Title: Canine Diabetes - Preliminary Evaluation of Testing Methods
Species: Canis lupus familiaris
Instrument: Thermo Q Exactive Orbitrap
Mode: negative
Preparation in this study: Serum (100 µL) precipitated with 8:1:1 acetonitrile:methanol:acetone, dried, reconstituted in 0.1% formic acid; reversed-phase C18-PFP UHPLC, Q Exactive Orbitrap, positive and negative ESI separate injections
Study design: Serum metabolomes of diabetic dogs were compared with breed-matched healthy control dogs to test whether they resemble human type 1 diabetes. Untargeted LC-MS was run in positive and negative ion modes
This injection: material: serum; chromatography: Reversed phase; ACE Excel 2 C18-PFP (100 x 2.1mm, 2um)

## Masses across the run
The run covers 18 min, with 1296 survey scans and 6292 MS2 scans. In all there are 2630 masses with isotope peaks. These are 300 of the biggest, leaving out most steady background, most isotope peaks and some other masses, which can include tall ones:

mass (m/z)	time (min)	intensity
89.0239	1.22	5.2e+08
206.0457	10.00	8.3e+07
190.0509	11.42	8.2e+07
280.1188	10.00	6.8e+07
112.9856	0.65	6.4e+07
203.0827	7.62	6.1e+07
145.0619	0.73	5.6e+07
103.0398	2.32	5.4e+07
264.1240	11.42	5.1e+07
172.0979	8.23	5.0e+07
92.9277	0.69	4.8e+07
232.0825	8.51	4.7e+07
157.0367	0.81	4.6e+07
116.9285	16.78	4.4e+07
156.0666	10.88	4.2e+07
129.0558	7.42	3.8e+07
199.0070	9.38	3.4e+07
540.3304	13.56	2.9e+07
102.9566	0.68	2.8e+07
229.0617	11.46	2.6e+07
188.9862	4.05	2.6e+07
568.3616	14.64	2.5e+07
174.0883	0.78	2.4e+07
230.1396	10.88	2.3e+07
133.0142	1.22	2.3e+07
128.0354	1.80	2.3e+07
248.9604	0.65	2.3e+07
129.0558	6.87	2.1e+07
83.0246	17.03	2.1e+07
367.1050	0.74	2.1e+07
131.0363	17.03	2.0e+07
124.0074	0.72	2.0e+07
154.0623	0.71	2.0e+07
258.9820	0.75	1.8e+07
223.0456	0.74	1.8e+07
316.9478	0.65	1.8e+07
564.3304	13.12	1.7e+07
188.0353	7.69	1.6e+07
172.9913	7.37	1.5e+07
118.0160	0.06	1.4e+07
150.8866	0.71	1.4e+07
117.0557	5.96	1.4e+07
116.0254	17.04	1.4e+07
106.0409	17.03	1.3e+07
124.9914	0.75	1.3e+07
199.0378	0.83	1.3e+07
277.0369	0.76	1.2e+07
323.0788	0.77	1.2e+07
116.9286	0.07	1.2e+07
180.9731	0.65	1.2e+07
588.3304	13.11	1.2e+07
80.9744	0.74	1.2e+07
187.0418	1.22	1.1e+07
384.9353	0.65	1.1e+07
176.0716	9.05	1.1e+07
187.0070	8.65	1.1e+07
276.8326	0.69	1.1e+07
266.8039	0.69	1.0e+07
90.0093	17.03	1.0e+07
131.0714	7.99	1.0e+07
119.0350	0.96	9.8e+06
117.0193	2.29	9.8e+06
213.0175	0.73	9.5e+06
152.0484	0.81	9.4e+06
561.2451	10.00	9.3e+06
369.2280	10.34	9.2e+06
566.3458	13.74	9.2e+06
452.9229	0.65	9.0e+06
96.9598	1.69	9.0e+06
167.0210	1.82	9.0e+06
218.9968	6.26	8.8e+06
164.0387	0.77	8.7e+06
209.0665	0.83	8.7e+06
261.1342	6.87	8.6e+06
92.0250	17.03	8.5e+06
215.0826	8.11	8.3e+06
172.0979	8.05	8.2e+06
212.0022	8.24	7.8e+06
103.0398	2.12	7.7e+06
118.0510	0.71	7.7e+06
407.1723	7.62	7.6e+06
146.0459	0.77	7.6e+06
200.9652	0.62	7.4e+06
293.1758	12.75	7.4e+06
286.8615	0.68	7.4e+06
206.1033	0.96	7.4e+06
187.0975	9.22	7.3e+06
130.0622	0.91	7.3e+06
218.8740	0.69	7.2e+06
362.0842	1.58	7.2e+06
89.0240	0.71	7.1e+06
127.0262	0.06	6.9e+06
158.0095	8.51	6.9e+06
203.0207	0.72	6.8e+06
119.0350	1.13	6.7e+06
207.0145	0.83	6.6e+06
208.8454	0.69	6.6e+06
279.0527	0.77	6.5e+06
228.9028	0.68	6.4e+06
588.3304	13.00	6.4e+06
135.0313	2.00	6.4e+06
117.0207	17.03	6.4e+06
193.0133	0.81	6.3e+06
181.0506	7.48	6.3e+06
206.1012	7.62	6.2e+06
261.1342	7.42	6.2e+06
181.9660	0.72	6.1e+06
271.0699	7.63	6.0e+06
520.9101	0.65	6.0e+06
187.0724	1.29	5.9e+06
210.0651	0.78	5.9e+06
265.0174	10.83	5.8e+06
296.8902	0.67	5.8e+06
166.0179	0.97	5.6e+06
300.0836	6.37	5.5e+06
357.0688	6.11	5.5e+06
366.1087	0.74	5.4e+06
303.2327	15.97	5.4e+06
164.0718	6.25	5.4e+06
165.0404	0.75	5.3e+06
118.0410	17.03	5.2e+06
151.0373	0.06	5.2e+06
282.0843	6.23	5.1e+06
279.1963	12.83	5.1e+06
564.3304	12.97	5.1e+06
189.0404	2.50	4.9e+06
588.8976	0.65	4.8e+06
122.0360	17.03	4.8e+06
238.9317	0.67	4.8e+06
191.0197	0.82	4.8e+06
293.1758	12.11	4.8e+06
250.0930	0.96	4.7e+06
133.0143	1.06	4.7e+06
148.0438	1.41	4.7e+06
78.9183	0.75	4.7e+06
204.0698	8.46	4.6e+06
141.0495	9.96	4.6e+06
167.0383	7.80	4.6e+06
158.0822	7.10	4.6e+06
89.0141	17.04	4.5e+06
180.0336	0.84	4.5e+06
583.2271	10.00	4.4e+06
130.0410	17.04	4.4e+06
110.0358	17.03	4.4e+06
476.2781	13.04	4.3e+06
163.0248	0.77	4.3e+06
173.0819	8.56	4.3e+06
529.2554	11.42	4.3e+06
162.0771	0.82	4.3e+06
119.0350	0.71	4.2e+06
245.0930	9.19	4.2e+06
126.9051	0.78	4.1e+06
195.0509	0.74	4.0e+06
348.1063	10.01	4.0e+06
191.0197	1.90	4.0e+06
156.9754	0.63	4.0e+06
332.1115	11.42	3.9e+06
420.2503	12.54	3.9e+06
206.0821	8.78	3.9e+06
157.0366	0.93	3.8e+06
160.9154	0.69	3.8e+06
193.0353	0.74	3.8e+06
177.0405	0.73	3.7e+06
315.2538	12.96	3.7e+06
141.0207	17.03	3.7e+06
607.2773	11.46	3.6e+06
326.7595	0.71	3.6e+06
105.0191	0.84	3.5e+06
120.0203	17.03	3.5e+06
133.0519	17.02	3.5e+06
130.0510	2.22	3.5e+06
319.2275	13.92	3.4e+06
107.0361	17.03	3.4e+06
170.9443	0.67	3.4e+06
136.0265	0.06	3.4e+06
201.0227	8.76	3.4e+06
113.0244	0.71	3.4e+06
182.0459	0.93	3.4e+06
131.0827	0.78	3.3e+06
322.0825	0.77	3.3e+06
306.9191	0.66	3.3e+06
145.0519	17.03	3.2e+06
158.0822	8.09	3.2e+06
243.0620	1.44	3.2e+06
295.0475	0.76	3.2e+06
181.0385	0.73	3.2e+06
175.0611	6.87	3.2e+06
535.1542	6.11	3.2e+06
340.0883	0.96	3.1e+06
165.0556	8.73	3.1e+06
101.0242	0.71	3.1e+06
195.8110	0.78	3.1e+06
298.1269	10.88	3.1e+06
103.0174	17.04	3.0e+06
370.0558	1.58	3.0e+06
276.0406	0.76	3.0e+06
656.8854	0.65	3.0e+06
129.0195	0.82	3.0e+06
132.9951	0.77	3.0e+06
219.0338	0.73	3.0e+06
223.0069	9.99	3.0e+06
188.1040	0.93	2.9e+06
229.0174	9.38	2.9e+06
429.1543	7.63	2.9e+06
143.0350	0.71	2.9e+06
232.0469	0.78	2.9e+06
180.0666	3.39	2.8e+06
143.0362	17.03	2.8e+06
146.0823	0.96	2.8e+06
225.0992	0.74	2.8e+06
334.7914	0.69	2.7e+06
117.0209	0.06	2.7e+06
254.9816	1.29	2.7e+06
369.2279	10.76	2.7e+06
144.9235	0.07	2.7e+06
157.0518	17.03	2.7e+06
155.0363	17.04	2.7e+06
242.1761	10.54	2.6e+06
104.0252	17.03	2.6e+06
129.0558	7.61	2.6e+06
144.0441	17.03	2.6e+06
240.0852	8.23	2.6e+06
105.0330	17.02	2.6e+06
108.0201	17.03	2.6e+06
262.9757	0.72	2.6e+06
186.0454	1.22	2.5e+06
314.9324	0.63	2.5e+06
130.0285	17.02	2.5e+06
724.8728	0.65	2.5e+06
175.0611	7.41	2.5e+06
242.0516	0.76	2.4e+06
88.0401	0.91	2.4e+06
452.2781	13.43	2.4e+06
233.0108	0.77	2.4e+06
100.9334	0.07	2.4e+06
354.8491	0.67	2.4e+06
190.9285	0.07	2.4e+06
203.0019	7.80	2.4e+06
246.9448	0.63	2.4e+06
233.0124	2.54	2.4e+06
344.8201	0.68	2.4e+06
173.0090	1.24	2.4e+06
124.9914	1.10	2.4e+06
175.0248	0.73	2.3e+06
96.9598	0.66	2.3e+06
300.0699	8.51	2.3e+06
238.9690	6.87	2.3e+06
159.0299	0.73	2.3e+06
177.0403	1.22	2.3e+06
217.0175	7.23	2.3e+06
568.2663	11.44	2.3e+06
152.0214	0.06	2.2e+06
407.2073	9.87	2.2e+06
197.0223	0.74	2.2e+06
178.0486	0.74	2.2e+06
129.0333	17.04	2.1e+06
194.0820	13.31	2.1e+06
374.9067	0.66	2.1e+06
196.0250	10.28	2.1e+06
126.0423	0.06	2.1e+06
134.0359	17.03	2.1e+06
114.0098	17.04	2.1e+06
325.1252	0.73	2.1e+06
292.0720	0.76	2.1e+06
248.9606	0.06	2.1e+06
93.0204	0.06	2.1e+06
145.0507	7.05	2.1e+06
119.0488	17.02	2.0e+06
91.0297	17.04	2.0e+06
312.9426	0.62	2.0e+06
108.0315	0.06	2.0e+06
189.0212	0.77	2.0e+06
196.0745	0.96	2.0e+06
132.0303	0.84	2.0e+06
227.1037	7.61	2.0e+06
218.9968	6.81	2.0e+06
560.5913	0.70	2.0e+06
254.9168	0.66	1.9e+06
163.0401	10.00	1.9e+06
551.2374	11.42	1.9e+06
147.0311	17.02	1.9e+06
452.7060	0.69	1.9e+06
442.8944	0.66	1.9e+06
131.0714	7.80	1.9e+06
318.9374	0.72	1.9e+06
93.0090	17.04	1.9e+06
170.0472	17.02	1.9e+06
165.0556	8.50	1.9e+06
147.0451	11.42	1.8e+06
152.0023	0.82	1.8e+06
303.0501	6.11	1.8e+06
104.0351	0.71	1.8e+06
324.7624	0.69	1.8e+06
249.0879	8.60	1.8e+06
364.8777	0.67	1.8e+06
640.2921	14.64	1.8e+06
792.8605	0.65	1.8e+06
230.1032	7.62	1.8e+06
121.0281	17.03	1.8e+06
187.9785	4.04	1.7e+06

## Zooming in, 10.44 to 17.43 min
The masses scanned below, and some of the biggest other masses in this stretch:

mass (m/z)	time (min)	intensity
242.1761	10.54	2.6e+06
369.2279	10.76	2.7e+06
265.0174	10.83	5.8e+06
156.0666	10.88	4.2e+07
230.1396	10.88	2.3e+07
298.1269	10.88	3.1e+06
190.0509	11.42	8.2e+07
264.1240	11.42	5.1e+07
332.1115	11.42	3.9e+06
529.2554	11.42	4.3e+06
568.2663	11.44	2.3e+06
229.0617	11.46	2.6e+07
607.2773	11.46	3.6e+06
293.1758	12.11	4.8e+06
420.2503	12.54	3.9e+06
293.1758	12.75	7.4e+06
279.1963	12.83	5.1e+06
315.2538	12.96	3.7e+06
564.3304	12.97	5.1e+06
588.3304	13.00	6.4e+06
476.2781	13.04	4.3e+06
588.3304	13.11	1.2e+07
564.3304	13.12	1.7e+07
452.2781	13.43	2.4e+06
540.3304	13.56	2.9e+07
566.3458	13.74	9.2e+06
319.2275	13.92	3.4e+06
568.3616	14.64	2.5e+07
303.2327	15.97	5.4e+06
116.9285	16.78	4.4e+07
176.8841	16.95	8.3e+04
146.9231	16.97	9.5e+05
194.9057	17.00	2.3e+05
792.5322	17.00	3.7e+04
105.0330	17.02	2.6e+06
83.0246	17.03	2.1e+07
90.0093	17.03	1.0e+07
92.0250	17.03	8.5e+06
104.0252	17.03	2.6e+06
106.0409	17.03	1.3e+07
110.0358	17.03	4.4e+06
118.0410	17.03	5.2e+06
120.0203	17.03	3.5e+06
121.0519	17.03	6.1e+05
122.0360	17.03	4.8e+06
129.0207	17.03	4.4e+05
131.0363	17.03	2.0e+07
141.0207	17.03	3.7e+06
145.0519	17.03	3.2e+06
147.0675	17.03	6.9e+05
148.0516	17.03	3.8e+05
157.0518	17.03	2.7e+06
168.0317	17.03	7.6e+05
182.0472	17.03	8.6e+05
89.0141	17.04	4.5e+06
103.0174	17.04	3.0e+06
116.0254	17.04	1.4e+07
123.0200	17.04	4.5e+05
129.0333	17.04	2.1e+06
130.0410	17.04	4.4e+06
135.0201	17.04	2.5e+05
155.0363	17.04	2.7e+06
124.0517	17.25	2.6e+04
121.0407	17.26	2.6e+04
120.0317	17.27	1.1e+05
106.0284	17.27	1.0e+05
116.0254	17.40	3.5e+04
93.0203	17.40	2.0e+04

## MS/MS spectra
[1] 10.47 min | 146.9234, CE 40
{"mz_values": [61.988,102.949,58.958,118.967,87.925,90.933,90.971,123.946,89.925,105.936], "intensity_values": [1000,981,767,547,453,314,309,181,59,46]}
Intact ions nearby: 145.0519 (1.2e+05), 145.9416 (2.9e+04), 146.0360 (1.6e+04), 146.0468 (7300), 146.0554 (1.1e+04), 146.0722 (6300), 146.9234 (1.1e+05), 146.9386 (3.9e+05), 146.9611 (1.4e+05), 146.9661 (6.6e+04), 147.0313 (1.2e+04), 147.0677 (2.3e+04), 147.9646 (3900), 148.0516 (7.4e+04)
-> Likely inorganic or metal-containing ion. The spectrum may be mixed.

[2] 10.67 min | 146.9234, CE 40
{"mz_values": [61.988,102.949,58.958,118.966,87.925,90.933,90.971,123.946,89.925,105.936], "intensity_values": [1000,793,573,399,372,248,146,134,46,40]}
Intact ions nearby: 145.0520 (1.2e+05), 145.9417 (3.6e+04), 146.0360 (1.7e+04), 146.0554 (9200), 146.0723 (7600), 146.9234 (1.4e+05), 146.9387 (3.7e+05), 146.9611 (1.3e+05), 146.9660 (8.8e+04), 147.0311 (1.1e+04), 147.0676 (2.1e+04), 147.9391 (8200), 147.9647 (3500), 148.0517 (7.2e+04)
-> Likely inorganic or metal-containing ion. The spectrum may be mixed.

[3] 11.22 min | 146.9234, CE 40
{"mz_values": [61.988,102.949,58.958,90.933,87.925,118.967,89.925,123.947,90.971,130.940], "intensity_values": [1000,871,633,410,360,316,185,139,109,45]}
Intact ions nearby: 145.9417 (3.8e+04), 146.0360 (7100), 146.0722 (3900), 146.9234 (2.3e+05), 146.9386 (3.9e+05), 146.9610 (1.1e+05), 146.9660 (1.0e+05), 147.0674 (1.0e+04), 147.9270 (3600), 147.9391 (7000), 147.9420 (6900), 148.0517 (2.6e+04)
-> Likely inorganic or metal-containing ion. The spectrum may be mixed.

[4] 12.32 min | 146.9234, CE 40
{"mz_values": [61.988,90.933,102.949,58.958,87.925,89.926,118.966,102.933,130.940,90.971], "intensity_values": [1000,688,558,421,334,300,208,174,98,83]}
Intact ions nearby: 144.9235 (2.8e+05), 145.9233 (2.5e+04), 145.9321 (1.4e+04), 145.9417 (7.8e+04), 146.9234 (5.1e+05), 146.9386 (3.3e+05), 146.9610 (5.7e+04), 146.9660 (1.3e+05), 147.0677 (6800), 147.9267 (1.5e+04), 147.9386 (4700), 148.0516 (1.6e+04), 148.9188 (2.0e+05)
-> Likely inorganic or metal-containing ion. The spectrum may be mixed.

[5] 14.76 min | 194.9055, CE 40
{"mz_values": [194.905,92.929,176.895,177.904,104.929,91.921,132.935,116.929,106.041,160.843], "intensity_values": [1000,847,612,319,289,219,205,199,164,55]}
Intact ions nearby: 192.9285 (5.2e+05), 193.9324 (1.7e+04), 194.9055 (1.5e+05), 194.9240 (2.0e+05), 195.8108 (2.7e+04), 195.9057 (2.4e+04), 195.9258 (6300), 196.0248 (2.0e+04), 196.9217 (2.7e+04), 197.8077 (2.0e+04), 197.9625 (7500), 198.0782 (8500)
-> Likely inorganic or metal-containing ion. The spectrum may be mixed.

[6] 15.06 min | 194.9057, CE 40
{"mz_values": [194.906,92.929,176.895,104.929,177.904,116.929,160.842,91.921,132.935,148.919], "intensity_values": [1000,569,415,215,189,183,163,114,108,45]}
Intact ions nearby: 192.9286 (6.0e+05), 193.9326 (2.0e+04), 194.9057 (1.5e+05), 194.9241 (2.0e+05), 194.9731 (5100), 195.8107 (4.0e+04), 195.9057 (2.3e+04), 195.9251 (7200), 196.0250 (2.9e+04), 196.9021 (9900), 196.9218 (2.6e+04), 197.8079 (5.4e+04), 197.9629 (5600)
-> Likely inorganic or metal-containing ion. The spectrum may be mixed.

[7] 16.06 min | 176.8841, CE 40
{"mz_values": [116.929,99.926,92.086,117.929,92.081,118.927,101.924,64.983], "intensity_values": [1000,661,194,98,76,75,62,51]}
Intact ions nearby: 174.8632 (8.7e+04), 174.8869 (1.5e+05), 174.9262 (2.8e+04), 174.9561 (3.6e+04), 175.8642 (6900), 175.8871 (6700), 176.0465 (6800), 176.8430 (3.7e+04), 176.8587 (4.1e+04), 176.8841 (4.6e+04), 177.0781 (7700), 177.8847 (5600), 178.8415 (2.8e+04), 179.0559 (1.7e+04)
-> Likely inorganic or metal-containing ion. The spectrum may be mixed.

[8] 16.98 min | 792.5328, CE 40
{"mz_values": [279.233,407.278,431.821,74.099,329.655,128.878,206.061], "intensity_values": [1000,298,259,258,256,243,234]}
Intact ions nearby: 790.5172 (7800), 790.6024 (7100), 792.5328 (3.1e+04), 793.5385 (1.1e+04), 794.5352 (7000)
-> Composition C42H80ClNO8P-; not identified further. This scan alone may not settle the call.

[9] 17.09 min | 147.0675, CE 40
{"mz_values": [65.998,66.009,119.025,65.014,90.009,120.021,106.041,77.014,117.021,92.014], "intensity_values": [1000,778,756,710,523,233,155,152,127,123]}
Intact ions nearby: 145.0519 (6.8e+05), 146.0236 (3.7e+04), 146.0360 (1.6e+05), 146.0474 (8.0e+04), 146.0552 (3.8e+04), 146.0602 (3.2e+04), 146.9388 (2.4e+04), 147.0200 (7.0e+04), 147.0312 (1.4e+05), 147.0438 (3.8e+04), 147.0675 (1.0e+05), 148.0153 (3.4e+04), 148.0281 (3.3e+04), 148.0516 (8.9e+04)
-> Ion formula probably C7H7N4-. The spectrum may be mixed.
Peak assignments:
- m/z 106.041 C5H4N3- (loss of C2H3N)
- m/z 90.009 C4N3- (loss of C3H7N)
- m/z 77.014 C4HN2- (loss of C3H6N2)
- m/z 65.014 C3HN2- (loss of C4H6N2)

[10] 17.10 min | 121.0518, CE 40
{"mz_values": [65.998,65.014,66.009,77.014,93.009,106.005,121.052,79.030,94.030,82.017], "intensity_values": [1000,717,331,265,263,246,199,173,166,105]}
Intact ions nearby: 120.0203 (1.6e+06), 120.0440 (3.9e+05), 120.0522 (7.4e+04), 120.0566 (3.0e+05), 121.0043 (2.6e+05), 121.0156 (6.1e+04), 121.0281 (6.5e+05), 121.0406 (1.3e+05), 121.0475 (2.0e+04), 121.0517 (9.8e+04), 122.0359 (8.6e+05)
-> Ion formula probably C5H5N4-. The spectrum may be mixed.

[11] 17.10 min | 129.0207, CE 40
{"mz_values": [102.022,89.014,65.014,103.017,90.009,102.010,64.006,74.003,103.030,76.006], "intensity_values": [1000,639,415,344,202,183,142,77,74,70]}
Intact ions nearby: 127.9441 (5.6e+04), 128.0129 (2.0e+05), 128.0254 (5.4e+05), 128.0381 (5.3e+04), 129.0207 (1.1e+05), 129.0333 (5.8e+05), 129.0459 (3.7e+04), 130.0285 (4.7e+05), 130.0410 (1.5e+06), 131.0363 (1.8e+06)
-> Ion formula probably C6HN4-. The spectrum may be mixed.

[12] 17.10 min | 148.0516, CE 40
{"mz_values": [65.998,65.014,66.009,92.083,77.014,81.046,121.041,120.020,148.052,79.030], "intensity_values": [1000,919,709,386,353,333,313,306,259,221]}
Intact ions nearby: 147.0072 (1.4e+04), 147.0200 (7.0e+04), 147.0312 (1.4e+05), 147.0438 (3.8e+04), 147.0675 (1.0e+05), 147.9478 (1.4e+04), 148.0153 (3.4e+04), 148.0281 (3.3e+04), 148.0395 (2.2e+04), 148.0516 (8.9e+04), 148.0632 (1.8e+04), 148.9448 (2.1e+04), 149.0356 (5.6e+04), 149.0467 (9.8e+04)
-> C7H6N3O-; most likely C7H7N3O as [M-H]-. No structure assigned.
Peak assignments:
- m/z 148.052 C7H6N3O- (precursor)
- m/z 121.041 C6H5N2O- (loss of HCN)
- m/z 81.046 C4H5N2- (loss of C3HNO)
- m/z 79.030 C4H3N2- (loss of C3H3NO)
- m/z 77.014 C4HN2- (loss of C3H5NO)
- m/z 65.998 C3NO- (loss of C4H6N2)
- m/z 65.014 C3HN2- (loss of C4H5NO)

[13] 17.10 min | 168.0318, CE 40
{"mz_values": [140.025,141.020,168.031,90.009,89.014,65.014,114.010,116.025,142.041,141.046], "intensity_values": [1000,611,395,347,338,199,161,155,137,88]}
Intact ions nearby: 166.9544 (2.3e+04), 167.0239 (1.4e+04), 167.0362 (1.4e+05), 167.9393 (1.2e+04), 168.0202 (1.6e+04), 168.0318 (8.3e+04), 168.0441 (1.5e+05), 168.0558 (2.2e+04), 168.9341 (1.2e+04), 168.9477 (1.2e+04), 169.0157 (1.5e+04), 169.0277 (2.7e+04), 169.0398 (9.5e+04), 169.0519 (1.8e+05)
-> Precursor loses HCN to 141.020. The spectrum may be mixed.

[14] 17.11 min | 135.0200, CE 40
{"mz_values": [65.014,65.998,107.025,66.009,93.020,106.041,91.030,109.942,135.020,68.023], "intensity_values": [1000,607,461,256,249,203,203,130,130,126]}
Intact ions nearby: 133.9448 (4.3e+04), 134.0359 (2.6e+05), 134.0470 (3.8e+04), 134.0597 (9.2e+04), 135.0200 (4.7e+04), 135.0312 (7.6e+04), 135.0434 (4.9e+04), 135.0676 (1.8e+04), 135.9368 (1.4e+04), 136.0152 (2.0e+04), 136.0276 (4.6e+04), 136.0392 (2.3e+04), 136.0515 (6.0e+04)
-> Composition C6H3N2O2-; not identified further.
Peak assignments:
- m/z 135.020 C6H3N2O2- (precursor)
- m/z 107.025 C5H3N2O- (loss of CO)
- m/z 91.030 C5H3N2- (loss of CO2)
- m/z 65.998 C3NO- (loss of C3H3NO)
- m/z 65.014 C3HN2- (loss of C3H2O2)

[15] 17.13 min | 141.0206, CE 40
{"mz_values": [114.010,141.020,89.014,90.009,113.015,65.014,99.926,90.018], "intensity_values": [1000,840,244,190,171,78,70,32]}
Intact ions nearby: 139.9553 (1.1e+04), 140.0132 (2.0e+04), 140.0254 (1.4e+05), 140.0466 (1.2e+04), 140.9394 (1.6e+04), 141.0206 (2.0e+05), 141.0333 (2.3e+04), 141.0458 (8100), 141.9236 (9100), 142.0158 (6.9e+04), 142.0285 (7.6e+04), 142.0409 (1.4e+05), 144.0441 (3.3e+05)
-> C7HN4-; most likely C7H2N4 as [M-H]-. No structure assigned.
Candidates for C7H2N4 [M-H]-, with the chance of each:
- cyclopropane-1,1,2,2-tetracarbonitrile, N#CC1(C#N)CC1(C#N)C#N: 0.08
- prop-1-ene-1,1,3,3-tetracarbonitrile, N#CC(C#N)=CC(C#N)C#N: 0.06
- prop-1-ene-1,1,2,3-tetracarbonitrile, N#CCC(C#N)=C(C#N)C#N: 0.06
- something else: 0.80

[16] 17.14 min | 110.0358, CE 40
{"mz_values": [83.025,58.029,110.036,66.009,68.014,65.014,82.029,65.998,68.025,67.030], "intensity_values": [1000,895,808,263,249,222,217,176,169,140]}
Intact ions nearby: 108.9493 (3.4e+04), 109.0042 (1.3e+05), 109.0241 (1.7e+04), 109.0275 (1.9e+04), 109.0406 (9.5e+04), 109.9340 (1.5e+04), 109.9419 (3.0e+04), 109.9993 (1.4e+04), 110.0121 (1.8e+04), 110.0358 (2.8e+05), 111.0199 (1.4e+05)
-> C4H4N3O-; most likely C4H5N3O as [M-H]-. No structure assigned.
Candidates for C4H5N3O [M-H]-, with the chance of each:
- N-[(E)-cyanomethylideneamino]acetamide, CC(=O)NN=CC#N: 0.28
- N-(cyanoiminomethyl)acetamide, CC(=O)NC=NC#N: 0.04
- something else: 0.68
Peak assignments:
- m/z 110.036 C4H4N3O- (precursor)
- m/z 83.025 C3H3N2O- (loss of HCN)
- m/z 68.014 C3H2NO- (loss of CH2N2)
- m/z 67.030 C3H3N2- (loss of HNCO)
- m/z 65.998 C3NO- (loss of CH4N2)
- m/z 65.014 C3HN2- (loss of CH3NO)

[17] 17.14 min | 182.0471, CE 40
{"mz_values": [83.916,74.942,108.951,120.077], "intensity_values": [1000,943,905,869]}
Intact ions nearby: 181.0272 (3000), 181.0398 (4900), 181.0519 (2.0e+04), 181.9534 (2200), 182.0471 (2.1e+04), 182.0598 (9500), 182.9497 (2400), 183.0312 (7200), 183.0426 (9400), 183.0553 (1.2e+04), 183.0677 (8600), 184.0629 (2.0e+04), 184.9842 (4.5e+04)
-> Composition C9H4N5-; not identified further. This scan alone may not settle the call. Some main peaks are unassigned, so the spectrum may be mixed.

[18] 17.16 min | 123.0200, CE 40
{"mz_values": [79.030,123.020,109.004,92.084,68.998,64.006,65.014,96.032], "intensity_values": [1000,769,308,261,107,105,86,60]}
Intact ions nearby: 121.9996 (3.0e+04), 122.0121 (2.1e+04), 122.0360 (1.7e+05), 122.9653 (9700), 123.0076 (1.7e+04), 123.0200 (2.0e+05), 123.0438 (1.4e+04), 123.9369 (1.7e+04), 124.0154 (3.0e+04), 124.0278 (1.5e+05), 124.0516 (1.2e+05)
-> Composition C5H3N2O2-; not identified further.
Peak assignments:
- m/z 123.020 C5H3N2O2- (precursor)
- m/z 109.004 C4HN2O2- (loss of CH2)
- m/z 79.030 C4H3N2- (loss of CO2)
- m/z 68.998 C3HO2- (loss of C2H2N2)
- m/z 65.014 C3HN2- (loss of C2H2O2)
- m/z 64.006 C3N2-•

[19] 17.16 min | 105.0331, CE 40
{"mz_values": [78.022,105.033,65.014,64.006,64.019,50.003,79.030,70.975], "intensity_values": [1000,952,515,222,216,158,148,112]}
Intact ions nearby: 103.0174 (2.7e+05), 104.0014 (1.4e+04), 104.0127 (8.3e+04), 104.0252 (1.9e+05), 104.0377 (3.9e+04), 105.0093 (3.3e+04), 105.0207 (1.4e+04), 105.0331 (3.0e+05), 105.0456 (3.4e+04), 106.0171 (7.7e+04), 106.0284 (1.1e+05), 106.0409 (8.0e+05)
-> Precursor loses HCN to 78.022.

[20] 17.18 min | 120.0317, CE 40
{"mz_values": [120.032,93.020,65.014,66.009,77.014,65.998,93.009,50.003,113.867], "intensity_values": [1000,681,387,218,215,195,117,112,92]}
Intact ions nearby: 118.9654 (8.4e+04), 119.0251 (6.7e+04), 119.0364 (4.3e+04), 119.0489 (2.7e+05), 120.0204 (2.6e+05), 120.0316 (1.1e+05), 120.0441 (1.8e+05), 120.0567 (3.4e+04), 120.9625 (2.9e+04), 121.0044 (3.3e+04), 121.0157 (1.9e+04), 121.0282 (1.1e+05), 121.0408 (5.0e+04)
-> C4H2N5-; most likely C4H3N5 as [M-H]-. No structure assigned.
Peak assignments:
- m/z 120.032 C4H2N5- (precursor)
- m/z 65.014 C3HN2- (loss of CHN3)

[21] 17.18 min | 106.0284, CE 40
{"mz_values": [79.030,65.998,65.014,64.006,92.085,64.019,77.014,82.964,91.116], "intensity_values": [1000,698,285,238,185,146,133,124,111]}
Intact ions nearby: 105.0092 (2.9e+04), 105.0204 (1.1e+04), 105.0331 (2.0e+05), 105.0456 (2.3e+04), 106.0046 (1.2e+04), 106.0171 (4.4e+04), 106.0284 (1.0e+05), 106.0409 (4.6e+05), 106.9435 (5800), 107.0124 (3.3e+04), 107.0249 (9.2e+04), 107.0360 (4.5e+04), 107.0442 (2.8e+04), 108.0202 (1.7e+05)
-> Unknown. The spectrum may be mixed.

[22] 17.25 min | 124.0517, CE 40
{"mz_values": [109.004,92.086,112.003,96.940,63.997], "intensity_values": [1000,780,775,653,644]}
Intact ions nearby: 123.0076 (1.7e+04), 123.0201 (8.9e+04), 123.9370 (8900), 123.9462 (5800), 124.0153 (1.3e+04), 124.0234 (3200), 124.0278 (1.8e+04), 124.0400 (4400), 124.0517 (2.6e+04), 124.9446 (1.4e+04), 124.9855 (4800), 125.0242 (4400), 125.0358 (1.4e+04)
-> Composition C5H6N3O-; not identified further. This scan alone may not settle the call. Some main peaks are unassigned, so the spectrum may be mixed. The spectrum may be mixed.

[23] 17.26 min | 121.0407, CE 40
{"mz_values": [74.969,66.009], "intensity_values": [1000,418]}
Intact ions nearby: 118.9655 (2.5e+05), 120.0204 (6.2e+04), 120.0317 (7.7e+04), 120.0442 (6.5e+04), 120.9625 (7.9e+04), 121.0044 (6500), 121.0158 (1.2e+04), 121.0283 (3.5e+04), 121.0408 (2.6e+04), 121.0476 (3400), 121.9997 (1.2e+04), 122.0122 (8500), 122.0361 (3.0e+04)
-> Composition C6H5N2O-; not identified further. This scan alone may not settle the call. The spectrum may be mixed.

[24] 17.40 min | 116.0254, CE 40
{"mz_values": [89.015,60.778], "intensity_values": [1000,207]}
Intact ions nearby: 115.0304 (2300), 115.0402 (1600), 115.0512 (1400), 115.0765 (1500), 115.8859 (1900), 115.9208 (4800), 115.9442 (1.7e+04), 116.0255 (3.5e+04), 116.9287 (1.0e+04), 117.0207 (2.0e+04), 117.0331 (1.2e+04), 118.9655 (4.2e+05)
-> C6H2N3-; most likely C6H3N3 as [M-H]-. No structure assigned. This scan alone may not settle the call.
Candidates for C6H3N3 [M-H]-, with the chance of each:
- prop-1-ene-1,1,3-tricarbonitrile, N#CCC=C(C#N)C#N: 0.11
- 1H-pyrrole-3,4-dicarbonitrile, N#Cc1c[nH]cc1C#N: 0.03
- 1H-pyrrole-2,3-dicarbonitrile, N#Cc1cc[nH]c1C#N: 0.03
- something else: 0.83

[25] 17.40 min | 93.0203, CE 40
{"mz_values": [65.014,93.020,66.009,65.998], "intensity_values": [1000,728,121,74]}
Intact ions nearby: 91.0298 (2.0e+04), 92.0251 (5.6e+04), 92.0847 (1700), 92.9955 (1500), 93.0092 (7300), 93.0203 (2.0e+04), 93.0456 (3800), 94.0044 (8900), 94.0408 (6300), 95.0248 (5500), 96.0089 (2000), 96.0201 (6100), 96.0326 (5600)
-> C3HN4-; most likely C3H2N4 as [M-H]-. No structure assigned.

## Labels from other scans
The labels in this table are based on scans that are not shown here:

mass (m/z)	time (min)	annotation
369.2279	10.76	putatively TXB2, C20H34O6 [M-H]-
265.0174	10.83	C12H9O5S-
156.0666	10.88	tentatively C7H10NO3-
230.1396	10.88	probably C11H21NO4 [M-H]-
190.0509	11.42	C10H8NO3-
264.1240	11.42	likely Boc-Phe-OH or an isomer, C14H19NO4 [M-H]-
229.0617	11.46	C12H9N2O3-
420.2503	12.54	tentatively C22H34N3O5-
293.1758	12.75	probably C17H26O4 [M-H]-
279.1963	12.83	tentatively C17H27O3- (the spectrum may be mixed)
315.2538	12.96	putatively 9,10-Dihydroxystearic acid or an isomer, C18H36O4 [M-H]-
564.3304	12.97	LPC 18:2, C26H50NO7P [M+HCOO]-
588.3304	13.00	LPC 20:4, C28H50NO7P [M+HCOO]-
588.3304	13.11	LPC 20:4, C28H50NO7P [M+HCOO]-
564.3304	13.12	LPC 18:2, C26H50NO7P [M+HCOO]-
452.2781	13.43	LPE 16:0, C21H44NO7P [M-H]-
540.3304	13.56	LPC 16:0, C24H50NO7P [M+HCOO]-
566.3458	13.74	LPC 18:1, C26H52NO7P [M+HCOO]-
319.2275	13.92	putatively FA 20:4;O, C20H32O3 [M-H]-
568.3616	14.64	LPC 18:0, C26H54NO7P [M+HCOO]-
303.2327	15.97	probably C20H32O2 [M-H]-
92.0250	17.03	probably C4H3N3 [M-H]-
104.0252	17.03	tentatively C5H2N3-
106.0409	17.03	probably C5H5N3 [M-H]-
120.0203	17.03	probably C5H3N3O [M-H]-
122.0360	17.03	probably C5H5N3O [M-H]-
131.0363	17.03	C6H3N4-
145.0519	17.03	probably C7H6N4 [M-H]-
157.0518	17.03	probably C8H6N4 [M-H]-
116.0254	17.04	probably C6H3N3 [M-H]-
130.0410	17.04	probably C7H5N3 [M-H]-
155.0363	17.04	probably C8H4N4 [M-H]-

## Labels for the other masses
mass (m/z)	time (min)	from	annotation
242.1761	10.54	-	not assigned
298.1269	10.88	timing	probably [M-H+HCOONa]- of the molecule that gives 230.1396 (C11H21NO4)
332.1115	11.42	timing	probably [M-H+HCOONa]- of the molecule that gives 264.1240 (likely Boc-Phe-OH or an isomer)
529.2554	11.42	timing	probably [2M-H]- of the molecule that gives 264.1240 (likely Boc-Phe-OH or an isomer)
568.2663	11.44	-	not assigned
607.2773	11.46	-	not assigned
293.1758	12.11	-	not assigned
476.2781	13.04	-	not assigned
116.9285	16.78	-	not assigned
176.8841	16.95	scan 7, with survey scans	probably an isotope peak of 174.8869
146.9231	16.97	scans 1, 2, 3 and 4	probably an inorganic or metal-containing ion
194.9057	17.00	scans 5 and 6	probably an inorganic or metal-containing ion
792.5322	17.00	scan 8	probably C42H80ClNO8P-
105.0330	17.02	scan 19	not assigned
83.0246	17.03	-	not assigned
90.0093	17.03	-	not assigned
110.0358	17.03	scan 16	probably C4H5N3O [M-H]-
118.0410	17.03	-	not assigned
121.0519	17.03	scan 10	tentatively C5H5N4- (the spectrum may be mixed)
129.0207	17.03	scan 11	tentatively C6HN4- (the spectrum may be mixed)
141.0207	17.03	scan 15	probably C7H2N4 [M-H]-
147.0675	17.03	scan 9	tentatively C7H7N4- (the spectrum may be mixed)
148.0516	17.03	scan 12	probably C7H7N3O [M-H]-
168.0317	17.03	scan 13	not assigned
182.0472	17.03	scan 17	probably C9H4N5- (the spectrum may be mixed)
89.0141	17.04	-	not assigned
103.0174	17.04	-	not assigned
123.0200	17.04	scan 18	C5H3N2O2-
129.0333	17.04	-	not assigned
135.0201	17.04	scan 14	C6H3N2O2-
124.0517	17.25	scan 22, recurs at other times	probably C5H6N3O- (the spectrum may be mixed) (perhaps background, or a peak's tail)
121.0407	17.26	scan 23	probably C6H5N2O- (the spectrum may be mixed)
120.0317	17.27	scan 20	probably C4H3N5 [M-H]-
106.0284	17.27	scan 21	not assigned
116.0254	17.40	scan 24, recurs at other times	probably C6H3N3 [M-H]- (perhaps background, or a peak's tail)
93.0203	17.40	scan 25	probably C3H2N4 [M-H]-

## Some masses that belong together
- At 10.88 min, 2 masses probably come from one molecule, C11H21NO4: 230.1396 [M-H]- and 298.1269 [M-H+HCOONa]-.
- At 11.42 min, 3 masses probably come from one molecule, likely Boc-Phe-OH or an isomer (C14H19NO4): 264.1240 [M-H]-, 332.1115 [M-H+HCOONa]- and 529.2554 [2M-H]-.